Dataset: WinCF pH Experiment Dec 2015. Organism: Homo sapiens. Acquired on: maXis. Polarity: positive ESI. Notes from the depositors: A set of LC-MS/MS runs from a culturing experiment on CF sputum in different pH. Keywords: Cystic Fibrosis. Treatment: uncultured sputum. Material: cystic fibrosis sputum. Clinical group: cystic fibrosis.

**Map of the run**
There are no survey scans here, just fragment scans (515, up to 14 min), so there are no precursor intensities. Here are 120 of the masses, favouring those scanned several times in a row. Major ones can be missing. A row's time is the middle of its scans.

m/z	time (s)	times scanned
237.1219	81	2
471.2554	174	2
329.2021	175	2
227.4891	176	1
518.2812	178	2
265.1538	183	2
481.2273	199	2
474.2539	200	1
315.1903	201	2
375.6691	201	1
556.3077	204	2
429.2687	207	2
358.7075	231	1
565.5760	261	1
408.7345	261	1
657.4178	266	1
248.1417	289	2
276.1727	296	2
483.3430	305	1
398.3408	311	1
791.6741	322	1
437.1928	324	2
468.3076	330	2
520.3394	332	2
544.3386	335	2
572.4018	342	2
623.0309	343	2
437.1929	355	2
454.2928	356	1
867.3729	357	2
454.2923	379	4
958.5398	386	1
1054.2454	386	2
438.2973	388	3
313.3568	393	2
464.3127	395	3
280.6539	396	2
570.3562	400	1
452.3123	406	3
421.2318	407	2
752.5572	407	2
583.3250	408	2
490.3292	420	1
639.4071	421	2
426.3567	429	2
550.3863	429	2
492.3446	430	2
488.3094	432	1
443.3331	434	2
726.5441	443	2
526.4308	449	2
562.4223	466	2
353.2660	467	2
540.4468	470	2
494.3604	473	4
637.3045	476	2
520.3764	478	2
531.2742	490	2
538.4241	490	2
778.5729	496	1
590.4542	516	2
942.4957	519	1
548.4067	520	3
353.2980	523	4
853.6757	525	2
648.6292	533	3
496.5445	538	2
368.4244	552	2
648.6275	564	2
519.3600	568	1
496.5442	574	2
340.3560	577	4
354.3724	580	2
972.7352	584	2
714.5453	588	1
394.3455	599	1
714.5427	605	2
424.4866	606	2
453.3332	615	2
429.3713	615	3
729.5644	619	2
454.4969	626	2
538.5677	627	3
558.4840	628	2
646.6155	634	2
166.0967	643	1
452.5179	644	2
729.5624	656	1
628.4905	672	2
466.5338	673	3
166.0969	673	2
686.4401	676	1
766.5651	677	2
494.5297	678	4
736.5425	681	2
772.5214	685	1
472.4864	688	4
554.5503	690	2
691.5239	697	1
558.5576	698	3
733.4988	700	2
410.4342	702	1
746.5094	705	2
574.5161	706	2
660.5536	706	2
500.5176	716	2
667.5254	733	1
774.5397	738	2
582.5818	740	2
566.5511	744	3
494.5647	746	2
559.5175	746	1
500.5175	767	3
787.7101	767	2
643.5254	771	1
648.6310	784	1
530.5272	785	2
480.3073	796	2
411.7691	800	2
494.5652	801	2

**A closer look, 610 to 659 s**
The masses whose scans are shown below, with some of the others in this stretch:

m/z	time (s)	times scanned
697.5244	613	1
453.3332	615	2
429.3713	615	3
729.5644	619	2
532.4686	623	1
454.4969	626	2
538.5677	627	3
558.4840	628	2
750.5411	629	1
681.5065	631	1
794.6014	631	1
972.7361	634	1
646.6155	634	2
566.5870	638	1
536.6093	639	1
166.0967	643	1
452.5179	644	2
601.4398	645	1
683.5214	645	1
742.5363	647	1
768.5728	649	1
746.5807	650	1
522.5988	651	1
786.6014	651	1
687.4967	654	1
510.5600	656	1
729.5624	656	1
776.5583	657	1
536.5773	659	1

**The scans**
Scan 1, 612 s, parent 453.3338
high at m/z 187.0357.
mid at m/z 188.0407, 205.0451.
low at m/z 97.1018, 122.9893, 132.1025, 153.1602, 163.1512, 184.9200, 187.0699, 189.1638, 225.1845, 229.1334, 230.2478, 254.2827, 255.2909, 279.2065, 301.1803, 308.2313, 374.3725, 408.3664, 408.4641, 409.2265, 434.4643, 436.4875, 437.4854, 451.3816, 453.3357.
Ion formula probably C30H45O3+. Much of the strong signal is not assigned to this ion.

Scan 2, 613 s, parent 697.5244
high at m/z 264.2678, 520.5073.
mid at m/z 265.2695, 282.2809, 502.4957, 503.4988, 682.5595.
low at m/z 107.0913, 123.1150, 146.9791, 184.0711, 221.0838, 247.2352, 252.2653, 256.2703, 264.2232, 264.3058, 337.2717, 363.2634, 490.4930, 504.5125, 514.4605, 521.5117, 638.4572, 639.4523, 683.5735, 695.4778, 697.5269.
Tentatively the lipid SM 32:1;O2 (C37H75N2O6P, [M+Na]+). Another ion of the same compound would help confirm this. (p = 0.54).
Annotated peaks: 697.5269 = C37H75N2NaO6P+ (precursor); 264.2678 = C18H34N+

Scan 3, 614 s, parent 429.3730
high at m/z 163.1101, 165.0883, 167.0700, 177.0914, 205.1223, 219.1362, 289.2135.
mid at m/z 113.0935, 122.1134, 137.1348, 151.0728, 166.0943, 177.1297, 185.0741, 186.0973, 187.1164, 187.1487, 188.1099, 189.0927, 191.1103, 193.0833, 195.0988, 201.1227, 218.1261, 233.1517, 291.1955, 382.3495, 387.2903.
Ion formula C29H49O2+; adduct and structure open. A better scan would help confirm this. Much of the strong signal is not assigned to this ion.

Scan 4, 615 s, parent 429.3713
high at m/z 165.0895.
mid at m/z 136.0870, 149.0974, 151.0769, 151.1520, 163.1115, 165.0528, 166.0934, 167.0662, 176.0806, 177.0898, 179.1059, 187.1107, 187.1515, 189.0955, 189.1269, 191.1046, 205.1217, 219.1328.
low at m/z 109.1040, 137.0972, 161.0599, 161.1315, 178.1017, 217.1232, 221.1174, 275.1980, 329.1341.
Ion formula C29H49O2+; adduct and structure open. (p = 0.97).
Annotated peaks: 275.1980 = C18H27O2+; 205.1217 = C13H17O2+; 191.1046 = C12H15O2+; 189.1269 = C13H17O+; 187.1107 = C13H15O+; 179.1059 = C11H15O2+; 177.0898 = C11H13O2+; 165.0895 = C10H13O2+; 163.1115 = C11H15O+; 161.1315 = C12H17+; 161.0599 = C10H9O2+; 136.0870 = C9H12O+•

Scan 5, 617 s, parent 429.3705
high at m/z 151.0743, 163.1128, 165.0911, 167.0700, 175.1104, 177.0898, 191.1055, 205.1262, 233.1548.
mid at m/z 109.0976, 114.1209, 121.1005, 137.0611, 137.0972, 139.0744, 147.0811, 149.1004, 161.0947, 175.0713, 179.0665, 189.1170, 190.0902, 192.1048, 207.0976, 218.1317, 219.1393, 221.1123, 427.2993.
Ion formula probably C29H49O2+. A better scan would help confirm this.

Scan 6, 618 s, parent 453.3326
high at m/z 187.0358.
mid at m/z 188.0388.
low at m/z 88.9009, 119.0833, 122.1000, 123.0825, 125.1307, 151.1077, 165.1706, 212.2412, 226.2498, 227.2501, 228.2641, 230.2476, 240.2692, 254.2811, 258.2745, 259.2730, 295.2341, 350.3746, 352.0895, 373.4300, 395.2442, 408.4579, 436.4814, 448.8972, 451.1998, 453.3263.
Ion formula probably C30H45O3+. A better scan would help confirm this. Much of the strong signal is not assigned to this ion.

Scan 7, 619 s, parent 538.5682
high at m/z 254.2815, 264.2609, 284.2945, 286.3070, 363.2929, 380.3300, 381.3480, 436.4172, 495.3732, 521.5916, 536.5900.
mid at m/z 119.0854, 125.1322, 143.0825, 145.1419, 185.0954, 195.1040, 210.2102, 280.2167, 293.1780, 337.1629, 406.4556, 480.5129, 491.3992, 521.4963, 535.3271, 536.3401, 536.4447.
Low-mass fragments fit 125.1322 C9H17+, 119.0854 C9H11+.

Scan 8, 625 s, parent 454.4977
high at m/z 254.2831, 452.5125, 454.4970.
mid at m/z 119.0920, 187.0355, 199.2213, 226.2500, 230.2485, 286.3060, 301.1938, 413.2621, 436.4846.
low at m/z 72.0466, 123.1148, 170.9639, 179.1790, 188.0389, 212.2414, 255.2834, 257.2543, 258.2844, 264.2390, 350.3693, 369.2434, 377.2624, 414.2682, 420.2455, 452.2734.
Ion formula C30H64NO+; adduct and structure open. A better scan would help confirm this.

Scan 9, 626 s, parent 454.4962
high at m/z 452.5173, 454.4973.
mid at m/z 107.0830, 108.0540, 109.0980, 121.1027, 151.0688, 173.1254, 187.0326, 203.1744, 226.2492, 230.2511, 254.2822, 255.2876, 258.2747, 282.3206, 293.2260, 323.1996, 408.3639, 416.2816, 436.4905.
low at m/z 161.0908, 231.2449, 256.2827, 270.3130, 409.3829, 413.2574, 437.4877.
Ion formula C30H64NO+; adduct and structure open. A better scan would help confirm this. Much of the strong signal is not assigned to this ion.

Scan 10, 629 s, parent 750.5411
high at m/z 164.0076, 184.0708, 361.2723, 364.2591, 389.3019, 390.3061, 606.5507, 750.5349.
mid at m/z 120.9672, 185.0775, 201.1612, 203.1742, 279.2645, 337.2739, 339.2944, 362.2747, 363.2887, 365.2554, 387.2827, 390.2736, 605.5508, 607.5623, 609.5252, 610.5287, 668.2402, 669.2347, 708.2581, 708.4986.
Ion formula probably C43H77NO7P+. (p = 0.58). Likely class: Glycerophospholipids.
Annotated peaks: 750.5349 = C43H77NO7P+ (precursor); 708.4986 = C40H71NO7P+; 610.5287 = C37H73NO3P+; 609.5252 = C41H69O3+; 607.5623 = C39H75O4+; 390.2736 = C20H41NO4P+; 389.3019 = C25H41O3+; 365.2554 = C21H35NO4+•; 364.2591 = C18H39NO4P+; 363.2887 = C23H39O3+; 361.2723 = C23H37O3+; 337.2739 = C21H37O3+; 120.9672 = C2H2O4P+

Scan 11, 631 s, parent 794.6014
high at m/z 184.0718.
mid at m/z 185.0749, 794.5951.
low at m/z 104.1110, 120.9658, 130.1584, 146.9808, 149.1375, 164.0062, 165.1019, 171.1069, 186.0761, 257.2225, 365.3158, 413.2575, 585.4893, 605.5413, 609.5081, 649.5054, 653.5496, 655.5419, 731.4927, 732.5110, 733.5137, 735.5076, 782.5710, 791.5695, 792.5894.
Likely the lipid PC O-38:5 (C46H84NO7P, [M+H]+). (p = 0.75)

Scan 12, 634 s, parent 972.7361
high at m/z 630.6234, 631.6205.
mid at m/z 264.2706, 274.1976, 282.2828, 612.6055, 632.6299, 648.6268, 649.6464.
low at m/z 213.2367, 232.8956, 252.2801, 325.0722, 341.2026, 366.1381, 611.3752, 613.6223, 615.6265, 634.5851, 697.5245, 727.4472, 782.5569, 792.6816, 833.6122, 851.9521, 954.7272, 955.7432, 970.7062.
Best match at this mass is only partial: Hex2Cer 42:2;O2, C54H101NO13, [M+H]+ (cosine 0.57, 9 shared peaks).

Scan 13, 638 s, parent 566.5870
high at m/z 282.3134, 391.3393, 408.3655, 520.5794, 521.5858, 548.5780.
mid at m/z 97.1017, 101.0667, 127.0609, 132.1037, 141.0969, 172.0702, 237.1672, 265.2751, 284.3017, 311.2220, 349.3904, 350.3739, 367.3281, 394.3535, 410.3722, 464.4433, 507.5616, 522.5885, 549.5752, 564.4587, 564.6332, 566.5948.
Mass differences fit H2O to 548.5780. Low-mass fragments fit 172.0702 C6H10N3O3+, 97.1017 C7H13+.

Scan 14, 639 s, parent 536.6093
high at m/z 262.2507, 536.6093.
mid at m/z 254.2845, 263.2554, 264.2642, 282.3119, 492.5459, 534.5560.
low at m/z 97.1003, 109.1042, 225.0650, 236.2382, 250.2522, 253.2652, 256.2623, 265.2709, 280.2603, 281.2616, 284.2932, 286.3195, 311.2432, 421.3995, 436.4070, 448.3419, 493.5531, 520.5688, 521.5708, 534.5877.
Ion formula probably C37H78N+.

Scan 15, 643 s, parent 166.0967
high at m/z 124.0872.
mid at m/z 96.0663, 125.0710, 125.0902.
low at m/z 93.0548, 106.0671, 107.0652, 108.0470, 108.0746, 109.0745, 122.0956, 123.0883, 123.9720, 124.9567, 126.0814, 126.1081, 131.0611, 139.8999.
C8H12N3O+; most likely C8H11N3O as [M+H]+. No structure assigned. A better scan would help confirm this. (p = 0.84).
Structure candidates for C8H11N3O [M+H]+, most likely first: N-(4,6-dimethylpyrimidin-2-yl)acetamide, CC(=O)Nc1nc(C)cc(C)n1 (0.15); other (0.85)
Annotated peaks: 125.0710 = C6H9N2O+; 124.0872 = C6H10N3+; 109.0745 = C6H9N2+

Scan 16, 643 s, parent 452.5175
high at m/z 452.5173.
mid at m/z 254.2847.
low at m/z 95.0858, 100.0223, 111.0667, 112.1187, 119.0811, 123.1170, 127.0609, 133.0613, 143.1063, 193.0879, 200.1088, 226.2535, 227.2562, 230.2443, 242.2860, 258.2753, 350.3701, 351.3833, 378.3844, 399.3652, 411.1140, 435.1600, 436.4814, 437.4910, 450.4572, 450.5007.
Ion formula probably C31H66N+. A better scan would help confirm this.

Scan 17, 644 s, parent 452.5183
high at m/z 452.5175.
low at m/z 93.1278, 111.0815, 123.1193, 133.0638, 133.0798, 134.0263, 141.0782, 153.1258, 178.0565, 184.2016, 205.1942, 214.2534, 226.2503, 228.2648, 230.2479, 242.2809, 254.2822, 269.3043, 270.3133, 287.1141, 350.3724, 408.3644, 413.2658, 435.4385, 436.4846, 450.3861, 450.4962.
Ion formula probably C31H66N+. A better scan would help confirm this.

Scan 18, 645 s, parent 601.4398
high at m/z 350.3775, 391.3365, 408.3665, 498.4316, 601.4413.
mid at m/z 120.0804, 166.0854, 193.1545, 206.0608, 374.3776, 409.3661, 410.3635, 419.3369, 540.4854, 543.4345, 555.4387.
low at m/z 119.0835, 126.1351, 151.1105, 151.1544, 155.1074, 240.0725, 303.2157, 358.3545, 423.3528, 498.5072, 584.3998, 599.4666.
Mass differences fit CH2O2 to 555.4387. Low-mass fragments fit 120.0804 C8H10N+.

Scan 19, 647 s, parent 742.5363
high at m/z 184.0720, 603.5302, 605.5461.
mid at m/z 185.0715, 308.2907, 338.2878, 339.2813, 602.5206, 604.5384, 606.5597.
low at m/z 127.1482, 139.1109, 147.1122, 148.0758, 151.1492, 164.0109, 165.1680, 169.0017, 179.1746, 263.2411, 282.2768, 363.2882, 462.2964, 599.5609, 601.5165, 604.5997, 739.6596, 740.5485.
Ion formula C41H77NO8P+; adduct and structure open. (p = 0.95). Likely class: Glycerophospholipids.
Annotated peaks: 605.5461 = C39H73O4+; 603.5302 = C39H71O4+; 602.5206 = C35H73NO4P+; 601.5165 = C39H69O4+; 599.5609 = C37H75O5+; 462.2964 = C23H45NO6P+; 363.2882 = C23H39O3+; 282.2768 = C18H36NO+; 164.0109 = C4H7NO4P+; 148.0758 = C9H10NO+; 139.1109 = C9H15O+; 127.1482 = C9H19+

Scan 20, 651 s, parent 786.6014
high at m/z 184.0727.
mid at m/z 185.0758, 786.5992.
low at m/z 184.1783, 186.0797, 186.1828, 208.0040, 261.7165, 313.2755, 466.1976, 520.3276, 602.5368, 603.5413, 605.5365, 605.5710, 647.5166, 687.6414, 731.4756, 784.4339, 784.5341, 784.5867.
Ion formula C44H85NO8P+; adduct and structure open. (p = 0.99) Likely class: Glycerophospholipids.

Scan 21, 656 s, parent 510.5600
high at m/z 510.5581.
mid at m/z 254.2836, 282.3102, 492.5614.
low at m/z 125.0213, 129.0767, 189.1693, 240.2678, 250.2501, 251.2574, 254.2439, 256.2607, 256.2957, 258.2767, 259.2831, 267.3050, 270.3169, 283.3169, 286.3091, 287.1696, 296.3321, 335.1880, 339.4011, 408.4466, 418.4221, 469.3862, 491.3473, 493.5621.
Ion formula probably C34H72NO+. A better scan would help confirm this.

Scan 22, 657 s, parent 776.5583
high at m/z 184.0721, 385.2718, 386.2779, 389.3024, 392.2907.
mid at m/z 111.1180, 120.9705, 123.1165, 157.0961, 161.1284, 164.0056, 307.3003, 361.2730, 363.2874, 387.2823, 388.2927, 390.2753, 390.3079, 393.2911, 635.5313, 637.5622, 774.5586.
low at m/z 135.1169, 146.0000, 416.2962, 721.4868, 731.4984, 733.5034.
Ion formula probably C45H79NO7P+. (p = 0.75). Likely class: Glycerophospholipids.
Annotated peaks: 731.4984 = C43H72O7P+; 389.3024 = C25H41O3+; 363.2874 = C23H39O3+; 361.2730 = C23H37O3+; 307.3003 = C21H39O+; 146.0000 = C4H5NO3P+; 135.1169 = C10H15+; 123.1165 = C9H15+

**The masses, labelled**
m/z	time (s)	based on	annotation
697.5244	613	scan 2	tentatively SM 32:1;O2, C37H75N2O6P [M+Na]+
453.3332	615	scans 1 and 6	tentatively C30H45O3+ (the spectrum may be mixed)
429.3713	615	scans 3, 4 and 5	probably C29H49O2+ (the spectrum may be mixed)
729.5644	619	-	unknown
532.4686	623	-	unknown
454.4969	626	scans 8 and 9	probably C30H64NO+
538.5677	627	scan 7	unknown
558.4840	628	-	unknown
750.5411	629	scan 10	tentatively C43H77NO7P+
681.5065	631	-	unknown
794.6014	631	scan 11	likely PC O-38:5, C46H84NO7P [M+H]+
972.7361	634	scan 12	unknown
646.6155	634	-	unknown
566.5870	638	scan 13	unknown
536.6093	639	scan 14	tentatively C37H78N+
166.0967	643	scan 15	probably C8H11N3O [M+H]+
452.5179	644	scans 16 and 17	tentatively C31H66N+
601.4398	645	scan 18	unknown
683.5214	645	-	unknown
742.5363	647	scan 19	C41H77NO8P+
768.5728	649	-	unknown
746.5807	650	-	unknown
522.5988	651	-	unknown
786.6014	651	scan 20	C44H85NO8P+
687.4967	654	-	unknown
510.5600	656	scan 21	tentatively C34H72NO+
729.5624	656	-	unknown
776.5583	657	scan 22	tentatively C45H79NO7P+
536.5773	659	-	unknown